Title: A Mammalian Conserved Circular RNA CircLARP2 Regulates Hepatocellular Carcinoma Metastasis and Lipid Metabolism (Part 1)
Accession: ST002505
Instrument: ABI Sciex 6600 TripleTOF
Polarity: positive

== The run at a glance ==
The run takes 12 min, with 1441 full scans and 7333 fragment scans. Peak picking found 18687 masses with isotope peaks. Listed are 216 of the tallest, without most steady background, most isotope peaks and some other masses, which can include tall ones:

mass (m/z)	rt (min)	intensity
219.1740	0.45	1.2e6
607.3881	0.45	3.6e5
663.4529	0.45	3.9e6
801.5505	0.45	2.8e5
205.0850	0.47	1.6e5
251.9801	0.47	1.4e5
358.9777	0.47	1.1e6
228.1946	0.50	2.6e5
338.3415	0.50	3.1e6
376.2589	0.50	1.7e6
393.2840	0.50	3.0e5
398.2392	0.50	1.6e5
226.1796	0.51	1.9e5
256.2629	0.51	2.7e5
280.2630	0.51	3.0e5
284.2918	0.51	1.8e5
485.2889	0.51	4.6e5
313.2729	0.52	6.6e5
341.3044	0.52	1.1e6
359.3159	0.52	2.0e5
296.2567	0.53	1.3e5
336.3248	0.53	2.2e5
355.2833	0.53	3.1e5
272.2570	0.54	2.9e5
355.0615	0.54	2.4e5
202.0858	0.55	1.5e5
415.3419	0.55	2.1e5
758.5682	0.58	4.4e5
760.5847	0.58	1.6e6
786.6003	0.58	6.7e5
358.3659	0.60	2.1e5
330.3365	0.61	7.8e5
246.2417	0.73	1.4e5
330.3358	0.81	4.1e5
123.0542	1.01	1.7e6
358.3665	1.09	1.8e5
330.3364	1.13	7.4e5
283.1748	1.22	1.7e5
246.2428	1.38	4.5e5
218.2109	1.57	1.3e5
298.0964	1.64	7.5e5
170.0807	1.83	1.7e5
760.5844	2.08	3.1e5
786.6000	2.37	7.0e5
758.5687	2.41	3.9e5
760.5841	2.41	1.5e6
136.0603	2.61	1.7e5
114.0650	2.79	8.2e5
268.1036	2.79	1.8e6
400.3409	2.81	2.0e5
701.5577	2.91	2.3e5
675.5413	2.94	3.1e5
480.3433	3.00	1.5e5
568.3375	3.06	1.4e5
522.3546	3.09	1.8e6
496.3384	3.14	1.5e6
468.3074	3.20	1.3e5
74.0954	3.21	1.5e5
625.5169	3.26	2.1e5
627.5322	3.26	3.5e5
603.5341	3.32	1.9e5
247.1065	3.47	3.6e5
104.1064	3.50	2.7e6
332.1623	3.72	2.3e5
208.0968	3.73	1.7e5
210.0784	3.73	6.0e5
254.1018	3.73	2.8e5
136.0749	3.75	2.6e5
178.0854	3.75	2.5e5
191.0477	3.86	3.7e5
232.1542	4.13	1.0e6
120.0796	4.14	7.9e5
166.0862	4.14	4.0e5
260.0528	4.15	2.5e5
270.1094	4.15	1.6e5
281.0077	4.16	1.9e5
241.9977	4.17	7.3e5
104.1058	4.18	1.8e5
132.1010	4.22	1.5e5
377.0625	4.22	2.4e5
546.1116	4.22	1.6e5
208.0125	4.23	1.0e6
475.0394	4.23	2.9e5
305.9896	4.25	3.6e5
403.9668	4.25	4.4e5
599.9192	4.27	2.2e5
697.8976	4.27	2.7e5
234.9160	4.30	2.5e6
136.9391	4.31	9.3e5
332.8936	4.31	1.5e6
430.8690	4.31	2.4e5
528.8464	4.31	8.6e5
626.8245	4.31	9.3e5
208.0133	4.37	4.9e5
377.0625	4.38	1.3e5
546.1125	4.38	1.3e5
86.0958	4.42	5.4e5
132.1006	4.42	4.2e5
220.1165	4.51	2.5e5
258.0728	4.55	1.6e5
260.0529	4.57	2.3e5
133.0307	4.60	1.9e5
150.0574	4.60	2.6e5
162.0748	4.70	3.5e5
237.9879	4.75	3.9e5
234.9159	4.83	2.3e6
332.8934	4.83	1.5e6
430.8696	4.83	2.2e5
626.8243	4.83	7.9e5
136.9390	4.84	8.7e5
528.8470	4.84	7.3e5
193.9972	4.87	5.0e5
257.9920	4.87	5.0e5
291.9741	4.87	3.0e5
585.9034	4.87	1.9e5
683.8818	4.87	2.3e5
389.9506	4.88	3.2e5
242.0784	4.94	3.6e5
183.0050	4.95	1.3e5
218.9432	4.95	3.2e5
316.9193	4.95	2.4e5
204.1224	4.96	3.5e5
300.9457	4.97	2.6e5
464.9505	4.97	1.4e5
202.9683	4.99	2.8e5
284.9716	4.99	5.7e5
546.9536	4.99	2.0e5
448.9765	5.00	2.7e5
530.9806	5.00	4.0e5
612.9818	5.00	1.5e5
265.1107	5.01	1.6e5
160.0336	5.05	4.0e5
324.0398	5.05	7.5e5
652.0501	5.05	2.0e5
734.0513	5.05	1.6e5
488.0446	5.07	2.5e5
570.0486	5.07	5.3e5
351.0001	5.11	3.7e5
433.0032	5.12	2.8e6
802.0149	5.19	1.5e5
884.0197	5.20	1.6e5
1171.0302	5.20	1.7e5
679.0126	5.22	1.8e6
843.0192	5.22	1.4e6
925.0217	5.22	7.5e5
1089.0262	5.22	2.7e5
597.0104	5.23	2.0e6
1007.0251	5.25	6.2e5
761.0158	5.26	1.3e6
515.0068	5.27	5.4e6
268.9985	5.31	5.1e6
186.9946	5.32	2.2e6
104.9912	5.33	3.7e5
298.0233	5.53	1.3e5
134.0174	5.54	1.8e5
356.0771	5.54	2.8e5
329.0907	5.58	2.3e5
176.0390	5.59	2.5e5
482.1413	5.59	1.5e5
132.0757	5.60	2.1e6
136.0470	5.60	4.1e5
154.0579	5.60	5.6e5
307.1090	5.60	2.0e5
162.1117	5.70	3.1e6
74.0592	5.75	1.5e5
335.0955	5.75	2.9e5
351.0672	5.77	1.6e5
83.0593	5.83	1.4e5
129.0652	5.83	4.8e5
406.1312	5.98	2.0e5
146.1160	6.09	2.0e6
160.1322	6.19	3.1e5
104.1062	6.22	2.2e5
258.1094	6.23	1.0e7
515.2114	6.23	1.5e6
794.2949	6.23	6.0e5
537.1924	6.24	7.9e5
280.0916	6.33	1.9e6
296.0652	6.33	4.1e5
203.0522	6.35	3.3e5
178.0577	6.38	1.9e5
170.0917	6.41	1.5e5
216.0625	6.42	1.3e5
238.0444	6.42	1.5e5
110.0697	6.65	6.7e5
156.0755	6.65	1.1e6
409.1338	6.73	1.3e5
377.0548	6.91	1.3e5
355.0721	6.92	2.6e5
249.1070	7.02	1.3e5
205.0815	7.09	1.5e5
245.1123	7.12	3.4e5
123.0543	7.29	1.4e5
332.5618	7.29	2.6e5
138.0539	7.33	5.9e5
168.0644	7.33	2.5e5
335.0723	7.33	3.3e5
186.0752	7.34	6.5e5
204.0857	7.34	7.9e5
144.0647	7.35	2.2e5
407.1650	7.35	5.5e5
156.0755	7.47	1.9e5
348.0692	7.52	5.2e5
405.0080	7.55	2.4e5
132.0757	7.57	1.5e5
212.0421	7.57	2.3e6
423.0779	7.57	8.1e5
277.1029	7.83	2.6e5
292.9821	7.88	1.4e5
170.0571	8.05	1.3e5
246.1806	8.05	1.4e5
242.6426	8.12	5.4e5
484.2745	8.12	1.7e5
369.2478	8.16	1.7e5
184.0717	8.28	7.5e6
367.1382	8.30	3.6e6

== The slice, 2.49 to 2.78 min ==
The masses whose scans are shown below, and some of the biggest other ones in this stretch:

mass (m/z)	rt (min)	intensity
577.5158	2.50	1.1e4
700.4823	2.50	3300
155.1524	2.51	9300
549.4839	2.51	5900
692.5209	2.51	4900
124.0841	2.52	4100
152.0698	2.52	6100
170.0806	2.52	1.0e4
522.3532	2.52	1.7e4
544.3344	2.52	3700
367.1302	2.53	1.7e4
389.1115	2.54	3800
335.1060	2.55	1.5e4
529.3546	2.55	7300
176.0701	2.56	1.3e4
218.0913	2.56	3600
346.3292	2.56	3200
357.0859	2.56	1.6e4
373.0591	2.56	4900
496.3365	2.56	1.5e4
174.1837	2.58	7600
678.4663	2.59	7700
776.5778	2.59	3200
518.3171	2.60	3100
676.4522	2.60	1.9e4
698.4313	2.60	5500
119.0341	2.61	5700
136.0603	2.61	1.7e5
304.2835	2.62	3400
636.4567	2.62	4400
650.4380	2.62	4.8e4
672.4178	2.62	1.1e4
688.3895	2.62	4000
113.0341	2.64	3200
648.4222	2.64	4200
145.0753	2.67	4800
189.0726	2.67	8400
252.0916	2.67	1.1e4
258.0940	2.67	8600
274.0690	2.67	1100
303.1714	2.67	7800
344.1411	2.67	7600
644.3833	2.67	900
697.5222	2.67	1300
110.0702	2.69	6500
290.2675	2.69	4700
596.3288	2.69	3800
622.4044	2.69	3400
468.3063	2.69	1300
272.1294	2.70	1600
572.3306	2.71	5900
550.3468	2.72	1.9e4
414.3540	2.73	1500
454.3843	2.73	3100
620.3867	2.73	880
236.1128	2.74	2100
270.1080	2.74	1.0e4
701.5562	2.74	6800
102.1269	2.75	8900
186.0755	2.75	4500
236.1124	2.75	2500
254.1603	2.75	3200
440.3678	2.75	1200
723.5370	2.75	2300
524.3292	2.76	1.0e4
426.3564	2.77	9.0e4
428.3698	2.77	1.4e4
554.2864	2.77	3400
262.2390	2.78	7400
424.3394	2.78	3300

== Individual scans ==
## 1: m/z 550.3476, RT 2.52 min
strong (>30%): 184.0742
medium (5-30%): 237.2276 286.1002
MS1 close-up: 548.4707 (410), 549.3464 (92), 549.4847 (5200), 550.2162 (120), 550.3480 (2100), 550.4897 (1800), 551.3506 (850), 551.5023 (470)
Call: Tentatively the lipid PC 19:1 (C27H52NO8P, [M+H]+). Another ion of the same compound would help confirm this.

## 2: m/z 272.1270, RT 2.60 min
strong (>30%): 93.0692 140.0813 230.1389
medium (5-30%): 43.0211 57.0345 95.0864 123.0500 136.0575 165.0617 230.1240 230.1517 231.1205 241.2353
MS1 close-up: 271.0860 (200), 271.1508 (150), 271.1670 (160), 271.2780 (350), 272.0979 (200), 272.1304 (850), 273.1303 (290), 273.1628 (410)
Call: Fragments with one fitting formula: 95.0864 C7H11+, 57.0345 C3H5O+. No formula scored well. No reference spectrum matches.

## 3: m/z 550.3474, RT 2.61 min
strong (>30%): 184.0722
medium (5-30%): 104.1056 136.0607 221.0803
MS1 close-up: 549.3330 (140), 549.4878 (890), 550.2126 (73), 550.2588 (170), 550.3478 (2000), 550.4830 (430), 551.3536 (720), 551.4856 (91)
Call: Best ion formula, uncertain: C27H53NO8P+. Likely class: Glycerophospholipids.
Annotated peaks:
104.1056: C5H14NO+
136.0607: C4H10NO4+
184.0722: C5H15NO4P+
221.0803: C12H13O4+

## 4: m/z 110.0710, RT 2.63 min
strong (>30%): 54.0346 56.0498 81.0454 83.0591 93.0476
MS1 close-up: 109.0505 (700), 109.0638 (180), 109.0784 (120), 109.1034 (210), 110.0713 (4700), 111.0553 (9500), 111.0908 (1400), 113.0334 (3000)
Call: Ion formula C5H8N3+; adduct and structure open.
Annotated peaks:
54.0346: C3H4N+ loss of C2H4N2
56.0498: C3H6N+ loss of C2H2N2
81.0454: C4H5N2+ loss of CH3N
83.0591: C4H7N2+ loss of HCN

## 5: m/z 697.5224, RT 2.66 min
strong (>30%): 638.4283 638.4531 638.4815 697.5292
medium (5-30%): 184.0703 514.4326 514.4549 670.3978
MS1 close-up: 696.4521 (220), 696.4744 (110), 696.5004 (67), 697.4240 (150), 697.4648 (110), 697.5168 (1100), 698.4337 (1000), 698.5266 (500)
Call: Likely the lipid SM 32:1;O2 (C37H75N2O6P, [M+Na]+). A better scan would help confirm this.
Annotated peaks:
514.4326: C28H62NNaO3P+
638.4531: C34H66NNaO6P+ loss of C3H9N
697.5292: precursor

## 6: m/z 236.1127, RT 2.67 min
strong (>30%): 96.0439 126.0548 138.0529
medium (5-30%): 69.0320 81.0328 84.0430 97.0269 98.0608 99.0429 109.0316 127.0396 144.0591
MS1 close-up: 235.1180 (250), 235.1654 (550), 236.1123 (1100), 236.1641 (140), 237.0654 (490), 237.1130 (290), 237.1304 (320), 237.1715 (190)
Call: Tentatively Methyl 2-acetamido-2-deoxy-glucopyranoside, COC1OC(CO)C(O)C(O)C1NC(C)=O or a related isomer (C9H17NO6, [M+H]+). Likely class: Organooxygen compounds.
Annotated peaks:
69.0320: C4H5O+
81.0328: C5H5O+
84.0430: C4H6NO+
96.0439: C5H6NO+
97.0269: C5H5O2+
98.0608: C5H8NO+
99.0429: C5H7O2+
126.0548: C6H8NO2+
127.0396: C6H7O3+
Chance of each structure for C9H17NO6 [M+H]+:
Methyl 2-acetamido-2-deoxy-glucopyranoside, COC1OC(CO)C(O)C(O)C1NC(C)=O (49%)
COC1C(O)C(CO)OC(O)C1NC(C)=O (12%)
none of these (39%)

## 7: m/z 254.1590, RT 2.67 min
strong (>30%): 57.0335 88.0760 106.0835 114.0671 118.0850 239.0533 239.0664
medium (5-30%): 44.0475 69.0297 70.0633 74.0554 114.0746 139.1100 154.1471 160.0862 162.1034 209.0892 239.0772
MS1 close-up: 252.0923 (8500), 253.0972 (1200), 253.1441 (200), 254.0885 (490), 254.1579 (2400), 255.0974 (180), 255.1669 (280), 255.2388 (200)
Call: Fragments with one fitting formula: 118.0850 C5H12NO2+, 88.0760 C4H10NO+, 57.0335 C3H5O+. No formula scored well. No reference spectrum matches.

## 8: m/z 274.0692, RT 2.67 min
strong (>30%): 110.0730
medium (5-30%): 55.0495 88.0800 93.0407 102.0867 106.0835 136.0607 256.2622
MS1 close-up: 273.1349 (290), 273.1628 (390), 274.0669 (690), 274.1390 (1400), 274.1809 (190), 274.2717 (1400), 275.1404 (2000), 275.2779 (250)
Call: Best ion formula, uncertain: C9H17KNO6+. Another ion of the same compound would help confirm this. The spectrum may be mixed.
Annotated peaks:
136.0607: C4H10NO4+

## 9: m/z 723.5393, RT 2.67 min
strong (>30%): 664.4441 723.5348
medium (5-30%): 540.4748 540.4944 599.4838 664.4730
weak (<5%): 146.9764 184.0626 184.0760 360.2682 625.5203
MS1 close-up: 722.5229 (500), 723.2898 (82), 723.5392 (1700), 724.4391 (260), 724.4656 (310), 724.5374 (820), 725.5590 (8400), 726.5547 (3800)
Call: Best ion formula, uncertain: C39H77N2NaO6P+. A better scan would help confirm this.

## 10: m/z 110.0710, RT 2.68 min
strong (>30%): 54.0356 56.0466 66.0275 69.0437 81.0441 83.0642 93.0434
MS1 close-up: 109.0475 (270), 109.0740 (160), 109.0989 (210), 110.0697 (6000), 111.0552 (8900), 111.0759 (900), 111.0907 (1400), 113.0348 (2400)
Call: Ion formula C5H8N3+; adduct and structure open. A better scan would help confirm this. Much of the strong signal is not assigned to this ion.

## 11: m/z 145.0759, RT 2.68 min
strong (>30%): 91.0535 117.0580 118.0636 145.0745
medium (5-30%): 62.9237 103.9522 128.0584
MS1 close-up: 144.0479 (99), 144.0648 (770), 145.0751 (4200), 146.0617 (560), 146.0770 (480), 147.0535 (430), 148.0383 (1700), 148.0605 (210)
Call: Ion formula C9H9N2+; adduct and structure open. A better scan would help confirm this.
Annotated peaks:
91.0535: C7H7+ loss of C2H2N2
118.0636: C8H8N+ loss of HCN
145.0745: precursor

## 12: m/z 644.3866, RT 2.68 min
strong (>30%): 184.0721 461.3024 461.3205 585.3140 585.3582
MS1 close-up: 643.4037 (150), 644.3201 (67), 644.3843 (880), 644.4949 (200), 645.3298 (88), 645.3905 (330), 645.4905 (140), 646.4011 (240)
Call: Likely the lipid PC 23:1;O (C31H60NO9P, [M+Na]+). Another ion of the same compound would help confirm this.
Annotated peaks:
585.3140: C28H51NaO9P+ loss of C3H9N
585.3582: C31H54O8P+

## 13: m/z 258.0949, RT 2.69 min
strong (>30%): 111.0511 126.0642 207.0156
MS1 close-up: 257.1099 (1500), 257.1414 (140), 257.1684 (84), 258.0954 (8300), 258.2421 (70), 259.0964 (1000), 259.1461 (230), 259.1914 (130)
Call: Ion C9H17NNaO6+, likely [M+Na]+ of C9H17NO6; structure open. Another ion of the same compound would help confirm this.

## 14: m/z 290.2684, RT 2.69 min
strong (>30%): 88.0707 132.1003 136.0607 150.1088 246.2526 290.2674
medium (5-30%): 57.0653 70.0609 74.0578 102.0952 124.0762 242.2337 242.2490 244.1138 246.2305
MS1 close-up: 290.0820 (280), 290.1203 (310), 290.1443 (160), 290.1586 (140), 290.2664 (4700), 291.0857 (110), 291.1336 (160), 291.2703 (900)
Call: Best ion formula, uncertain: C16H36NO3+. The call may need more than this one scan. Much of the strong signal is not assigned to this ion.

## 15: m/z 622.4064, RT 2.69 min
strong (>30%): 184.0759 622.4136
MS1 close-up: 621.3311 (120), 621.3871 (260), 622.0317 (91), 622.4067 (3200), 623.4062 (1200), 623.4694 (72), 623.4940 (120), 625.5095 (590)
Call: Comes out with scan 12, and together they fit one molecule, C31H60NO9P, as [M+Na]+ there and [M+H]+ here. Likely the lipid PC 23:1;O (C31H60NO9P, [M+H]+).
Annotated peaks:
184.0759: C12H10NO+
622.4136: precursor

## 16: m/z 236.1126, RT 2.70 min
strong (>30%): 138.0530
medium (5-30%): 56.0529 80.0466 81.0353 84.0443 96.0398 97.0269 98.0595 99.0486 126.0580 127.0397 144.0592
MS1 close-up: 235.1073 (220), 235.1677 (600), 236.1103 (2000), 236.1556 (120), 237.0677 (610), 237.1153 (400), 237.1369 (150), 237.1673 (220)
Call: Ion C9H18NO6+, likely [M+H]+ of C9H17NO6; structure open. Likely class: Organooxygen compounds.
Annotated peaks:
84.0443: C4H6NO+
97.0269: C5H5O2+
98.0595: C5H8NO+
127.0397: C6H7O3+
Chance of each structure for C9H17NO6 [M+H]+:
COC1C(O)C(CO)OC(O)C1NC(C)=O (22%)
Methyl 2-acetamido-2-deoxy-glucopyranoside, COC1OC(CO)C(O)C(O)C1NC(C)=O (22%)
COC1C(CO)OC(O)C(NC(C)=O)C1O (5%)
none of these (51%)

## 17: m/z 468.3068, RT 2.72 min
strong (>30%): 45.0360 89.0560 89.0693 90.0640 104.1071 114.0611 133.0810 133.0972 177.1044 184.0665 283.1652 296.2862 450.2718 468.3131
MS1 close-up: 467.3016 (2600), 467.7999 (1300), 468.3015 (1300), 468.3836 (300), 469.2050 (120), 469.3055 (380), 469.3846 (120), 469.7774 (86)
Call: Best ion formula, uncertain: C22H47NO7P+. A better scan would help confirm this.

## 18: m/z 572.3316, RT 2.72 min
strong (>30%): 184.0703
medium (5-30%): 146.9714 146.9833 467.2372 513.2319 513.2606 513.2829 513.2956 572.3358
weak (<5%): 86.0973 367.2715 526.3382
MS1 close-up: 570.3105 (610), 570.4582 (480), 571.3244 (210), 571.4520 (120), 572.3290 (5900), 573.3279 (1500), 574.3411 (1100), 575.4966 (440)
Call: Appears at about the same time as scan 1, and the two masses fit one molecule, C27H52NO8P, as [M+H]+ there and [M+Na]+ here. So this ion is probably C27H52NNaO8P+.
Annotated peaks:
86.0973: C5H12N+
146.9833: C4H4O4P+
513.2606: C24H43NaO8P+ loss of C3H9N
572.3358: precursor

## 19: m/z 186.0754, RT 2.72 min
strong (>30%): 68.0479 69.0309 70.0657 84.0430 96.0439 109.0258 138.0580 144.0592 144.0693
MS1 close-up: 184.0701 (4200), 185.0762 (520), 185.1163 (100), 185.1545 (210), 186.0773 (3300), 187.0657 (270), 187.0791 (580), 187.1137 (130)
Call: Ion formula C8H12NO4+; adduct and structure open. May be an in-source fragment. Much of the strong signal is not assigned to this ion.

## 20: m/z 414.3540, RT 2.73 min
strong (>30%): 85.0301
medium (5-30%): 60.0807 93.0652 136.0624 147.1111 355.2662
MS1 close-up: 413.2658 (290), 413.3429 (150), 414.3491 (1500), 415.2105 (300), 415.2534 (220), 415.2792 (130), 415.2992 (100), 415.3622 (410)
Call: Ion formula C24H48NO4+; adduct and structure open. A better scan would help confirm this.

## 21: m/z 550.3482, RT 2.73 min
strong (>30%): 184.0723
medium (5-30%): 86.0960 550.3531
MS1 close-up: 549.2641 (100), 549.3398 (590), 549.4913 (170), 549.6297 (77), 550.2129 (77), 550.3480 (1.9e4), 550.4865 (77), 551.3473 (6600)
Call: Ion formula C27H53NO8P+; adduct and structure open. Likely class: Glycerophospholipids.
Annotated peaks:
86.0960: C5H12N+
184.0723: C5H15NO4P+
550.3531: precursor
Chance of each structure for C27H53NO8P [M+H]+:
CCCCCCCCC=CCCCCCCCC(=O)OC(COC=O)COP(=O)(O)OCC[N+](C)(C)C (7%)
CCCCCCCCC=CCCCCCCCC(=O)OCC(COP(=O)(O)OCC[N+](C)(C)C)OC=O (6%)
none of these (87%)

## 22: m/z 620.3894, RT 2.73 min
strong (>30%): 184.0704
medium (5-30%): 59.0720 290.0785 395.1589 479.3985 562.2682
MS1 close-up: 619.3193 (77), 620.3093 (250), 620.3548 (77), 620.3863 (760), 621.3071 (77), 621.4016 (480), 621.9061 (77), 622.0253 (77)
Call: Best ion formula, uncertain: C31H59NO9P+.

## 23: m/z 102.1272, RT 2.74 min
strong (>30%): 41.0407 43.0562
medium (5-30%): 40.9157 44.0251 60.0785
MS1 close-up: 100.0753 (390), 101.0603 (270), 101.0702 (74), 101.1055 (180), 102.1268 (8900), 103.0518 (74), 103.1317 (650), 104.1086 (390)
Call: Ion formula C6H16N+; adduct and structure open. A better scan would help confirm this. Much of the strong signal is not assigned to this ion.

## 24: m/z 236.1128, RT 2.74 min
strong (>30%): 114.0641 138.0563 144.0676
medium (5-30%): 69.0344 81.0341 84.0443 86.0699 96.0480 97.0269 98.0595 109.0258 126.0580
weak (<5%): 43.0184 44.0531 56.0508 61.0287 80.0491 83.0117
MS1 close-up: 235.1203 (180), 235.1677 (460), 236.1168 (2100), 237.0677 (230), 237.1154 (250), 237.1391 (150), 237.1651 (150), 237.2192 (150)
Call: Ion formula C9H18NO6+; adduct and structure open. A better scan would help confirm this. Much of the strong signal is not assigned to this ion.

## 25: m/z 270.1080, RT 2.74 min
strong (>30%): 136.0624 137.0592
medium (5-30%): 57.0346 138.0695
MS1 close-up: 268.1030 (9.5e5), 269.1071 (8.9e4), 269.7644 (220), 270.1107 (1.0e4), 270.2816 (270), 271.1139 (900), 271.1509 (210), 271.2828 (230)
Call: Best ion formula, uncertain: C10H14N5O4+. What was isolated is the M+2 isotope of that ion.

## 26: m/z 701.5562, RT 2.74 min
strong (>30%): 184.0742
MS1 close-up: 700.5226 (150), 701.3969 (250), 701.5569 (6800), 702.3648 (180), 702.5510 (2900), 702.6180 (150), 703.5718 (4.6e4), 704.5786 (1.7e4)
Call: Fragments are those of a sphingomyelin. Mass fits SM 34:2;O2, C39H77N2O6P, as [M+H]+.

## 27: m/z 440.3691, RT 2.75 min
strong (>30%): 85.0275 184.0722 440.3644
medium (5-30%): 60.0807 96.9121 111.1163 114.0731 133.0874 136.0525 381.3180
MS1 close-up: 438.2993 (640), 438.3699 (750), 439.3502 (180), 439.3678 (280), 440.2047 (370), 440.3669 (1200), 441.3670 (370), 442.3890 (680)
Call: Fragments with one fitting formula: 111.1163 C8H15+, 60.0807 C3H10N+. No formula scored well. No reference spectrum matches.

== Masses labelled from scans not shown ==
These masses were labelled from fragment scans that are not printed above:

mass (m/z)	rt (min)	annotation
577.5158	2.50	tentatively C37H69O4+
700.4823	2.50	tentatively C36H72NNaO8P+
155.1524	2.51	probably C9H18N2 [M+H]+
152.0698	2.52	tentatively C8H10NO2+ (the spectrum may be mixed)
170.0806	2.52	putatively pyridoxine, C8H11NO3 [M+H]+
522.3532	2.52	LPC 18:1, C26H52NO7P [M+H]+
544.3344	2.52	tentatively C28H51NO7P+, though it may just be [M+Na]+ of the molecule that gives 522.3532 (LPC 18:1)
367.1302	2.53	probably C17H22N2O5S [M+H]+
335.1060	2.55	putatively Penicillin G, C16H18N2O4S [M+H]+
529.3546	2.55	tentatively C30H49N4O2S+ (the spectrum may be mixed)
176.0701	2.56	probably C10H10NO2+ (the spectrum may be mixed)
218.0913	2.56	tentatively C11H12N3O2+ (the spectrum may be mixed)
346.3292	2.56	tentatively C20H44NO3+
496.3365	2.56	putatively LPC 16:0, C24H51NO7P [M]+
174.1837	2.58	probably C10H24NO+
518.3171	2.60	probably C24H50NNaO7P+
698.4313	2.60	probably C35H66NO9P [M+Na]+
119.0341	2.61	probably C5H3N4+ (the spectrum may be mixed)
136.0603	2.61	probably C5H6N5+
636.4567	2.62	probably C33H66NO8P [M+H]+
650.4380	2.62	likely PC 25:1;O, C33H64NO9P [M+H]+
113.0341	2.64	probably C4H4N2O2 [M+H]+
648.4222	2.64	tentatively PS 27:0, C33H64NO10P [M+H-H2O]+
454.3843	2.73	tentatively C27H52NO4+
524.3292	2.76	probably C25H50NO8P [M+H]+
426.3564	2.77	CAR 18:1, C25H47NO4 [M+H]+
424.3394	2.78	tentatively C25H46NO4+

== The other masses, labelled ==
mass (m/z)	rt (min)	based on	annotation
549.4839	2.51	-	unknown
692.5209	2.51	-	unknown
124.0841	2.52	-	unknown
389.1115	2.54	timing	probably [M+Na]+ of the molecule that gives 367.1302 (C17H22N2O5S)
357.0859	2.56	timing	probably [M+Na]+ of the molecule that gives 335.1060 (putatively Penicillin G)
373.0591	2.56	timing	probably [M+K]+ of the molecule that gives 335.1060 (putatively Penicillin G)
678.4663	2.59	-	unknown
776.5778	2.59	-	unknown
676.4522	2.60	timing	probably [M+H]+ of the molecule that gives 698.4313 (C35H66NO9P)
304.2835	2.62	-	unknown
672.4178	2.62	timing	probably [M+Na]+ of the molecule that gives 650.4380 (likely PC 25:1;O)
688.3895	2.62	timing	probably [M+K]+ of the molecule that gives 650.4380 (likely PC 25:1;O)
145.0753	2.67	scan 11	probably C9H9N2+
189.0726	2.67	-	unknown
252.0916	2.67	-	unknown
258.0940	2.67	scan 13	probably C9H17NO6 [M+Na]+
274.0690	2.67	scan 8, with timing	probably [M+K]+ of the molecule that gives 258.0940 (C9H17NO6)
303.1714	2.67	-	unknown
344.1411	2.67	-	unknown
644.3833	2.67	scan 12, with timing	probably [M+Na]+ of the molecule that gives 622.4044 (likely PC 23:1;O)
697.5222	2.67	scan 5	likely SM 32:1;O2, C37H75N2O6P [M+Na]+
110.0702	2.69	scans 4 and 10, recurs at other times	C5H8N3+ (perhaps background, or a peak's tail)
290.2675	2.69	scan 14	tentatively C16H36NO3+ (the spectrum may be mixed)
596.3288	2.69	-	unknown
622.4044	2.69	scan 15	likely PC 23:1;O, C31H60NO9P [M+H]+
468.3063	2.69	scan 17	tentatively C22H47NO7P+
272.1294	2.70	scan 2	unknown
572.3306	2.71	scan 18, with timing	probably [M+Na]+ of the molecule that gives 550.3468 (tentatively PC 19:1)
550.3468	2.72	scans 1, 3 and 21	tentatively PC 19:1, C27H52NO8P [M+H]+
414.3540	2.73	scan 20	probably C24H48NO4+
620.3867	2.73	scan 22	tentatively C31H59NO9P+
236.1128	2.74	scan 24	probably C9H18NO6+ (the spectrum may be mixed)
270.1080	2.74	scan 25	perhaps an isotope peak of C10H14N5O4+
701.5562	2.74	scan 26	SM 34:2;O2, C39H77N2O6P [M+H]+
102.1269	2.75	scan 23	probably C6H16N+ (the spectrum may be mixed)
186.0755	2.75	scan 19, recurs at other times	probably C8H12NO4+ (the spectrum may be mixed) (perhaps background, or a peak's tail)
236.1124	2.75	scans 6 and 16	tentatively Methyl 2-acetamido-2-deoxy-glucopyranoside or an isomer, C9H17NO6 [M+H]+
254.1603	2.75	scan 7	unknown
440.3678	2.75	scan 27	unknown
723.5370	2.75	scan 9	tentatively C39H77N2NaO6P+
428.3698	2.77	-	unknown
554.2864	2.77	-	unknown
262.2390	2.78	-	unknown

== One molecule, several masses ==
- At 2.53 min, 2 masses probably come from one molecule, C17H22N2O5S: 367.1302 [M+H]+ and 389.1115 [M+Na]+.
- At 2.55 min, 3 masses probably come from one molecule, putatively Penicillin G (C16H18N2O4S): 335.1060 [M+H]+, 357.0859 [M+Na]+ and 373.0591 [M+K]+.
- At 2.60 min, 2 masses probably come from one molecule, C35H66NO9P: 698.4313 [M+Na]+ and 676.4522 [M+H]+.
- At 2.62 min, 3 masses probably come from one molecule, likely PC 25:1;O (C33H64NO9P): 650.4380 [M+H]+, 672.4178 [M+Na]+ and 688.3895 [M+K]+.
- At 2.67 min, 2 masses probably come from one molecule, C9H17NO6: 258.0940 [M+Na]+ and 274.0690 [M+K]+.
- At 2.69 min, 2 masses probably come from one molecule, likely PC 23:1;O (C31H60NO9P): 622.4044 [M+H]+ and 644.3833 [M+Na]+.
- At 2.72 min, 2 masses probably come from one molecule, tentatively PC 19:1 (C27H52NO8P): 550.3468 [M+H]+ and 572.3306 [M+Na]+.